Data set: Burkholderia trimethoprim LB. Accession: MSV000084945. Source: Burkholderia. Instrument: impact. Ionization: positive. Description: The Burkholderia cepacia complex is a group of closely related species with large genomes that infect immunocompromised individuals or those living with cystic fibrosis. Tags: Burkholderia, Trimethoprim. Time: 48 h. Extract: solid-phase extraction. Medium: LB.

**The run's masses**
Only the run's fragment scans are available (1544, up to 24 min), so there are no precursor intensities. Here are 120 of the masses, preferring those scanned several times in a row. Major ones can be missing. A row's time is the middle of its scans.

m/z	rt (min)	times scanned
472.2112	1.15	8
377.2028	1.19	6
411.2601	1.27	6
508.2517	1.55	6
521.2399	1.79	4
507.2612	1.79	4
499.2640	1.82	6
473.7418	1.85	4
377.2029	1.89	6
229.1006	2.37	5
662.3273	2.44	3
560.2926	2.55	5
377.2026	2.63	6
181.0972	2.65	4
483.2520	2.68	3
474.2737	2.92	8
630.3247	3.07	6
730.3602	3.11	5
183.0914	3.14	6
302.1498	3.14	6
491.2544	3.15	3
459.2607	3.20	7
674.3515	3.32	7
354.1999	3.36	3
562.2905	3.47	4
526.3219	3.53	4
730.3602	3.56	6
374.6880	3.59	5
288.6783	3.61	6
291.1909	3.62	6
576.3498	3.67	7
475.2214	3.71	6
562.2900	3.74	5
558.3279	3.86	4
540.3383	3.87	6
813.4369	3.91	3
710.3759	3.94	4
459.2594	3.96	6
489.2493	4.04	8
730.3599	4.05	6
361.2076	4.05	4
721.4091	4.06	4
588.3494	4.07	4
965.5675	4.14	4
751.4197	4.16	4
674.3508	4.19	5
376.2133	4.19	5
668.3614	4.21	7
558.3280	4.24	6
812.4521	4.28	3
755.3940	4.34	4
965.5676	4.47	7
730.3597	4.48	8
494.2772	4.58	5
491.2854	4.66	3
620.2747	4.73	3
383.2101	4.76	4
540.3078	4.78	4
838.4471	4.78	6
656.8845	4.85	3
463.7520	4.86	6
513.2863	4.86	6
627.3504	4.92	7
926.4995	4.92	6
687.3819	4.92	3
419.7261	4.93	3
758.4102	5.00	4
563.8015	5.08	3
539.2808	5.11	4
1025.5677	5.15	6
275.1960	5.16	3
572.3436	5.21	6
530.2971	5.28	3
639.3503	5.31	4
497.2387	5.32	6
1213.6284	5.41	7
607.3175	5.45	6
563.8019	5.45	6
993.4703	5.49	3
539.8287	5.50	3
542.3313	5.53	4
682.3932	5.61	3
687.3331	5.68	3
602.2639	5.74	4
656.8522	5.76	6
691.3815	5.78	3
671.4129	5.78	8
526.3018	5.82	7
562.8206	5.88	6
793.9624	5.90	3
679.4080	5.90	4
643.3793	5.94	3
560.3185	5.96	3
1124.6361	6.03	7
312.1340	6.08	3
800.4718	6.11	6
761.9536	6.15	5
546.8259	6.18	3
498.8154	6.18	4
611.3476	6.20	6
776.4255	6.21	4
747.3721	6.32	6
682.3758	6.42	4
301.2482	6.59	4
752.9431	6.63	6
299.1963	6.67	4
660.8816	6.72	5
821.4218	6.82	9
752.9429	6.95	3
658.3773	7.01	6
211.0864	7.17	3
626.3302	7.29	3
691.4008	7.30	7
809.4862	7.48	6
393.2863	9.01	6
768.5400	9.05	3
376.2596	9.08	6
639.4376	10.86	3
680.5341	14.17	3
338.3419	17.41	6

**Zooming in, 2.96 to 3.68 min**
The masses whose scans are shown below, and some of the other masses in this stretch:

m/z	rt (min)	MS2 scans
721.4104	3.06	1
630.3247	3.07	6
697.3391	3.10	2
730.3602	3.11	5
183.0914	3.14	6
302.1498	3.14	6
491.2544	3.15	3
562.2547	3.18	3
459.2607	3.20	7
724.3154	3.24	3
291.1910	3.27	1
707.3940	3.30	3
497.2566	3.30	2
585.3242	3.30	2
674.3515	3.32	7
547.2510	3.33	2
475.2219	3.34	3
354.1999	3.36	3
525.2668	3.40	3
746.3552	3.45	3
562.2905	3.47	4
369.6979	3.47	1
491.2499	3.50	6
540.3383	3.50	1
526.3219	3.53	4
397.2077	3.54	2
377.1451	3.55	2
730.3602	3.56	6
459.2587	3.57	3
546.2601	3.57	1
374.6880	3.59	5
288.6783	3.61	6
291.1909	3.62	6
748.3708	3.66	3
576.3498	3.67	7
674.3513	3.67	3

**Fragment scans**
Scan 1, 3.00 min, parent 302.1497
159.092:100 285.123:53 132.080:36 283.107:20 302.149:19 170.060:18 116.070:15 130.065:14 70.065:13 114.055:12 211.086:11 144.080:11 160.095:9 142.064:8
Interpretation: [M+H]+ of C16H19N3O3; probably trp-pro, NC(Cc1c[nH]c2ccccc12)C(=O)N1CCCC1C(=O)O or a near isomer. Confidence 0.85.
Peaks: 302.149: precursor | 285.123: C16H17N2O3+ | 211.086: C13H11N2O+ | 170.060: C11H8NO+ | 159.092: C10H11N2+ | 144.080: C10H10N+ | 142.064: C10H8N+ | 132.080: C9H10N+ | 130.065: C9H8N+ | 116.070: C5H10NO2+ | 114.055: C5H8NO2+ | 70.065: C4H8N+

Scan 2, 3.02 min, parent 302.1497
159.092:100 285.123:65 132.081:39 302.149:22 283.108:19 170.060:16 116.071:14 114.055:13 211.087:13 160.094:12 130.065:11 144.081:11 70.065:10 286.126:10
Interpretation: [M+H]+ of C16H19N3O3; probably trp-pro, NC(Cc1c[nH]c2ccccc12)C(=O)N1CCCC1C(=O)O or a near isomer. Confidence 0.85.
Peaks: 302.149: precursor | 285.123: C16H17N2O3+ | 211.087: C13H11N2O+ | 170.060: C11H8NO+ | 159.092: C10H11N2+ | 144.081: C10H10N+ | 132.081: C9H10N+ | 130.065: C9H8N+ | 116.071: C5H10NO2+ | 114.055: C5H8NO2+ | 70.065: C4H8N+

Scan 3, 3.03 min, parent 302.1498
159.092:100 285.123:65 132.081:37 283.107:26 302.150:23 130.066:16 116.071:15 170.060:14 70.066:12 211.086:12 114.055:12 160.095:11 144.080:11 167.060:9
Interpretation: [M+H]+ of C16H19N3O3; probably trp-pro, NC(Cc1c[nH]c2ccccc12)C(=O)N1CCCC1C(=O)O or a near isomer. Confidence 0.85.
Peaks: 302.150: precursor | 285.123: C16H17N2O3+ | 211.086: C13H11N2O+ | 170.060: C11H8NO+ | 167.060: C11H7N2+ | 159.092: C10H11N2+ | 144.080: C10H10N+ | 132.081: C9H10N+ | 130.066: C9H8N+ | 116.071: C5H10NO2+ | 114.055: C5H8NO2+ | 70.066: C4H8N+

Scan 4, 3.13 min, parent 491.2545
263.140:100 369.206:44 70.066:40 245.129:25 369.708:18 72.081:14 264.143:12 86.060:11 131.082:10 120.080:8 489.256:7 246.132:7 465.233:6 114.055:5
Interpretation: By mass alone: 131.082 C5H11N2O2+, 120.080 C8H10N+, 86.060 C4H8NO+, 72.081 C4H10N+, 70.066 C4H8N+. Possible markers: 70.066 (proline immonium). Formula candidates: C29H35N2O5+ 0.11.

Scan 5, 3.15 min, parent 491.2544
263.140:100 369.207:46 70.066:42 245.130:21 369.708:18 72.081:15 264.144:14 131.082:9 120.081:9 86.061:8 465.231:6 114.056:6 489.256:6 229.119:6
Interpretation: By mass alone: 120.081 C8H10N+, 114.056 C5H8NO2+, 86.061 C4H8NO+, 72.081 C4H10N+, 70.066 C4H8N+. Possible markers: 70.066 (proline immonium).

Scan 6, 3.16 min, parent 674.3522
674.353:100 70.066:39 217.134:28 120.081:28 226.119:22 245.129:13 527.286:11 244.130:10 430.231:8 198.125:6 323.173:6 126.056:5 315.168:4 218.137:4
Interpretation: [M+H]+ of C32H47N7O9; probably CC(C)C(NC(=O)C(CO)NC(=O)C(CCC(N)=O)NC(=O)C1CCCN1C(=O)C1CCCN1C(=O)C(N)Cc1ccccc1)C(=O)O or a near isomer. Confidence 0.75.
Peaks: 674.353: precursor | 527.286: C28H39N4O6+ | 430.231: C18H32N5O7+ | 245.129: C14H17N2O2+ | 226.119: C10H16N3O3+ | 217.134: C13H17N2O+ | 126.056: C6H8NO2+ | 120.081: C8H10N+ | 70.066: C4H8N+

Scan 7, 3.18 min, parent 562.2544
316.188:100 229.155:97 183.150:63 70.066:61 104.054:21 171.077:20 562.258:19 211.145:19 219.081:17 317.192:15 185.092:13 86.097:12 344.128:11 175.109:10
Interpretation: C23H40N5O9S+; most likely C23H39N5O9S as [M+H]+. No structure assigned. Confidence 0.92.
Peaks: 562.258: precursor | 344.128: C14H22N3O5S+ | 229.155: C11H21N2O3+ | 219.081: C16H11O+ | 211.145: C11H19N2O2+ | 185.092: C8H13N2O3+ | 183.150: C10H19N2O+ | 175.109: C7H15N2O3+ | 171.077: C7H11N2O3+ | 104.054: C4H10NS+ | 86.097: C5H12N+ | 70.066: C4H8N+

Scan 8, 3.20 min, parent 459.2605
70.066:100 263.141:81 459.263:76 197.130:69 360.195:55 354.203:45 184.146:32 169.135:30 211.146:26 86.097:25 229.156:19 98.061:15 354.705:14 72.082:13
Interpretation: Unknown.

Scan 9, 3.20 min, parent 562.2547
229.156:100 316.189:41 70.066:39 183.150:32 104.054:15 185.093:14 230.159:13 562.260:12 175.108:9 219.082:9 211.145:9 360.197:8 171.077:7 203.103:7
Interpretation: C23H40N5O9S+; most likely C23H39N5O9S as [M+H]+. No structure assigned. Confidence 0.92.
Peaks: 562.260: precursor | 360.197: C12H30N3O9+ | 211.145: C11H19N2O2+ | 203.103: C8H15N2O4+ | 185.093: C8H13N2O3+ | 183.150: C10H19N2O+ | 175.108: C7H15N2O3+ | 171.077: C7H11N2O3+ | 104.054: C4H10NS+ | 70.066: C4H8N+

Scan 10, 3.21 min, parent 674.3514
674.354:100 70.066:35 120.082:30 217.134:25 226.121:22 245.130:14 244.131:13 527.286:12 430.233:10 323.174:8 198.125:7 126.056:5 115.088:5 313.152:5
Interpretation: [M+H]+ of C32H47N7O9; probably CC(C)C(NC(=O)C(CO)NC(=O)C(CCC(N)=O)NC(=O)C1CCCN1C(=O)C1CCCN1C(=O)C(N)Cc1ccccc1)C(=O)O or a near isomer. Confidence 0.76.
Peaks: 674.354: precursor | 527.286: C28H39N4O6+ | 430.233: C23H32N3O5+ | 313.152: C13H21N4O5+ | 244.131: C11H14N7+ | 217.134: C13H17N2O+ | 198.125: C9H16N3O2+ | 126.056: C6H8NO2+ | 120.082: C8H10N+ | 70.066: C4H8N+

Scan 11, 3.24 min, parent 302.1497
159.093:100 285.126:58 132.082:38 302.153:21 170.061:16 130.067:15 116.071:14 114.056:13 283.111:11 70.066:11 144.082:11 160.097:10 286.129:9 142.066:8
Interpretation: Ion formula C16H20N3O3+; adduct and structure open. This scan alone may not settle the call.

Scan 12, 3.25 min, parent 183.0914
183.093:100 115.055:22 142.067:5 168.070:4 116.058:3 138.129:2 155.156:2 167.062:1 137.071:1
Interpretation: Likely Harman, Cc1nccc2c1[nH]c1ccccc12 (C12H10N2, [M+H]+). This scan alone may not settle the call. Confidence 0.79.
Peaks: 183.093: precursor | 115.055: C9H7+
Possible structures for C12H10N2 [M+H]+ (probability): Harman, Cc1nccc2c1[nH]c1ccccc12 79% | other 21%

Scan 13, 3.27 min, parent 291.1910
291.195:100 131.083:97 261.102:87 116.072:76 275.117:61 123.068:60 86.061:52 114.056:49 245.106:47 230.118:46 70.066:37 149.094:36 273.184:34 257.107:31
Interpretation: Ion formula C13H27N2O5+; adduct and structure open. This scan alone may not settle the call.

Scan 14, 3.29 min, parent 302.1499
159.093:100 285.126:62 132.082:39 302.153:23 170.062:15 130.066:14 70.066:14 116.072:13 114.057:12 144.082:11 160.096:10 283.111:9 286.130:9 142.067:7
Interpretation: Ion formula C16H20N3O3+; adduct and structure open. This scan alone may not settle the call. Much of the strong signal is not assigned to this ion.

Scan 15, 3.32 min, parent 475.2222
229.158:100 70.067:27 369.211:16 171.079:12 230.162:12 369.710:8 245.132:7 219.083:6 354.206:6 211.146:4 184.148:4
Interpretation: C20H35N4O7S+; most likely C20H34N4O7S as [M+H]+. No structure assigned. This scan alone may not settle the call. Confidence 0.86.
Peaks: 354.206: C14H32N3O5S+ | 229.158: C16H21O+ | 171.079: C10H9N3+•

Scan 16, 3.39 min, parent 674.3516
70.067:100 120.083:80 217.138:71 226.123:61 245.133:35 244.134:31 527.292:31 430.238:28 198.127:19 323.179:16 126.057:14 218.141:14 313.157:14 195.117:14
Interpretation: Ion formula C32H48N7O9+; adduct and structure open.

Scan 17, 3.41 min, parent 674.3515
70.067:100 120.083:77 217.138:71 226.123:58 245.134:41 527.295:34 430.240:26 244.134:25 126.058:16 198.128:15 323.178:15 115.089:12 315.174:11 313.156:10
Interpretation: Ion formula C32H48N7O9+; adduct and structure open.

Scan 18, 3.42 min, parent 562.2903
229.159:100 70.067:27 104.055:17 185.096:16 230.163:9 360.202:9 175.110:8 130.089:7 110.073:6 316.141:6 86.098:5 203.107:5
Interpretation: C24H44N5O8S+; most likely C24H43N5O8S as [M+H]+. No structure assigned. This scan alone may not settle the call. Confidence 0.92.
Peaks: 360.202: C17H30NO7+ | 229.159: C16H21O+ | 203.107: C13H15O2+ | 185.096: C13H13O+

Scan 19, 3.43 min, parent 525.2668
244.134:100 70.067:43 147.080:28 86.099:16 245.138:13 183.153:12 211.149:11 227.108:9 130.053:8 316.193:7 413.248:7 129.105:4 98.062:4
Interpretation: C23H37N6O8+; most likely C23H36N6O8 as [M+H]+. No structure assigned.

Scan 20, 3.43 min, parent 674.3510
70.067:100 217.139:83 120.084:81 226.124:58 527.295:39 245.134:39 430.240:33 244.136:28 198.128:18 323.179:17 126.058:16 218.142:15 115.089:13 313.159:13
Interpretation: Ion formula C32H48N7O9+; adduct and structure open. This scan alone may not settle the call.

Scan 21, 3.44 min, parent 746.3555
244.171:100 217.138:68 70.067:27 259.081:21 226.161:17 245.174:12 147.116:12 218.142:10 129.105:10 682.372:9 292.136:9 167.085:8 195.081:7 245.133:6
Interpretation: C35H52N7O9S+; most likely C35H51N7O9S as [M+H]+. No structure assigned.

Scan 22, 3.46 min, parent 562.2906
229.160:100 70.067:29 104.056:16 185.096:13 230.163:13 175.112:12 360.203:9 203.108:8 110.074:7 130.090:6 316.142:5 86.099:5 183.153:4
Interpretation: C24H44N5O8S+; most likely C24H43N5O8S as [M+H]+. No structure assigned. This scan alone may not settle the call. Confidence 0.92.
Peaks: 360.203: C17H30NO7+ | 316.142: C11H26NO7S+ | 185.096: C13H13O+ | 175.112: C12H15O+

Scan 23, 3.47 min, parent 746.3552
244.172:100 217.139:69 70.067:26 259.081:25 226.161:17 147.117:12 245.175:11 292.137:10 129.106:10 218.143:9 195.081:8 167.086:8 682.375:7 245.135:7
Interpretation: C35H52N7O9S+; most likely C35H51N7O9S as [M+H]+. No structure assigned. Confidence 0.85.
Peaks: 245.135: C8H17N6O3+ | 195.081: C14H11O+ | 147.117: C11H15+
Possible structures for C35H51N7O9S [M+H]+ (probability): CS(=O)CCC(NC(=O)C1CCC(=O)N1)C(=O)N1CCCC1C(=O)NC(Cc1ccccc1)C(=O)N1CCCC1C(=O)NC(CCCCN)C(=O)O (in silico) 20% | other 80%

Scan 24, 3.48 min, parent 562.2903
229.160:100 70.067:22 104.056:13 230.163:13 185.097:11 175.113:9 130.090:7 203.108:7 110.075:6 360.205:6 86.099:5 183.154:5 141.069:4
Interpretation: C24H44N5O8S+; most likely C24H43N5O8S as [M+H]+. No structure assigned. This scan alone may not settle the call. Confidence 0.92.
Peaks: 203.108: C13H15O2+ | 185.097: C13H13O+ | 175.113: C12H15O+ | 141.069: C11H9+

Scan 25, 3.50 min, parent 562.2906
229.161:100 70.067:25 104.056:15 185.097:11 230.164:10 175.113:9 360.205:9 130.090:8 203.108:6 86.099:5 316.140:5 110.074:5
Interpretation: C24H44N5O8S+; most likely C24H43N5O8S as [M+H]+. No structure assigned. This scan alone may not settle the call. Confidence 0.92.
Peaks: 316.140: C14H22NO7+ | 185.097: C13H13O+ | 175.113: C12H15O+

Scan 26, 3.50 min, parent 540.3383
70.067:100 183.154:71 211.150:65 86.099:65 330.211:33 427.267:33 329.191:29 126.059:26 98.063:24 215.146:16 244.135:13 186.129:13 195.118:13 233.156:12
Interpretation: Ion formula C26H46N5O7+; adduct and structure open. This scan alone may not settle the call.

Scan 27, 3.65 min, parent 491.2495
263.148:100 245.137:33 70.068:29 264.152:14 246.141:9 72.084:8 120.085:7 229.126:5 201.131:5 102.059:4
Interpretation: Ion formula C24H35N4O7+; adduct and structure open. This scan alone may not settle the call. Confidence 0.96.
Peaks: 263.148: C12H23O6+

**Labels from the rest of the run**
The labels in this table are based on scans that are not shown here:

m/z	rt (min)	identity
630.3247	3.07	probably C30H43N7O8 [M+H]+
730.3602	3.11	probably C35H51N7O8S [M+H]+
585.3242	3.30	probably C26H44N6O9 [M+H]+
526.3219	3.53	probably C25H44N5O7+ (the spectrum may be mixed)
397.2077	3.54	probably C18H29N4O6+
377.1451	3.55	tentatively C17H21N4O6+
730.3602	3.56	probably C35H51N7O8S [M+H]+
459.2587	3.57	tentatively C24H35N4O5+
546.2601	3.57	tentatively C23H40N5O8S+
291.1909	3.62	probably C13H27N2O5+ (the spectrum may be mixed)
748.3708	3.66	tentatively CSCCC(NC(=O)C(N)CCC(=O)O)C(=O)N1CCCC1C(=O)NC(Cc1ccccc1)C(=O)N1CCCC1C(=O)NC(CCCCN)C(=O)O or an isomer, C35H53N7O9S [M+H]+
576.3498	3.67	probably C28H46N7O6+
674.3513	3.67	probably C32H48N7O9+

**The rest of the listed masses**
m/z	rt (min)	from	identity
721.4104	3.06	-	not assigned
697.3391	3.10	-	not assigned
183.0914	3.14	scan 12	likely Harman, C12H10N2 [M+H]+
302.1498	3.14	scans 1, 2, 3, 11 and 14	likely trp-pro or an isomer, C16H19N3O3 [M+H]+
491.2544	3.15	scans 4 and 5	not assigned
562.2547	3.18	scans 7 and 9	probably C23H39N5O9S [M+H]+
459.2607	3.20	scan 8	not assigned
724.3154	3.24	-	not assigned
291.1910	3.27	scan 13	probably C13H27N2O5+
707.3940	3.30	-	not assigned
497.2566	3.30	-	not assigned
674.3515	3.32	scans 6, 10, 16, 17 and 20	likely CC(C)C(NC(=O)C(CO)NC(=O)C(CCC(N)=O)NC(=O)C1CCCN1C(=O)C1CCCN1C(=O)C(N)Cc1ccccc1)C(=O)O or an isomer, C32H47N7O9 [M+H]+
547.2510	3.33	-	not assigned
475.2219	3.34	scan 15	probably C20H34N4O7S [M+H]+
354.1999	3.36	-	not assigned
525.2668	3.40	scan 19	probably C23H36N6O8 [M+H]+
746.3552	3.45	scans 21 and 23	probably C35H51N7O9S [M+H]+
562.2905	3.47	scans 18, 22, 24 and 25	probably C24H43N5O8S [M+H]+
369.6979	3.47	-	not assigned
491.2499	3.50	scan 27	probably C24H35N4O7+
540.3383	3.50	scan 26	probably C26H46N5O7+
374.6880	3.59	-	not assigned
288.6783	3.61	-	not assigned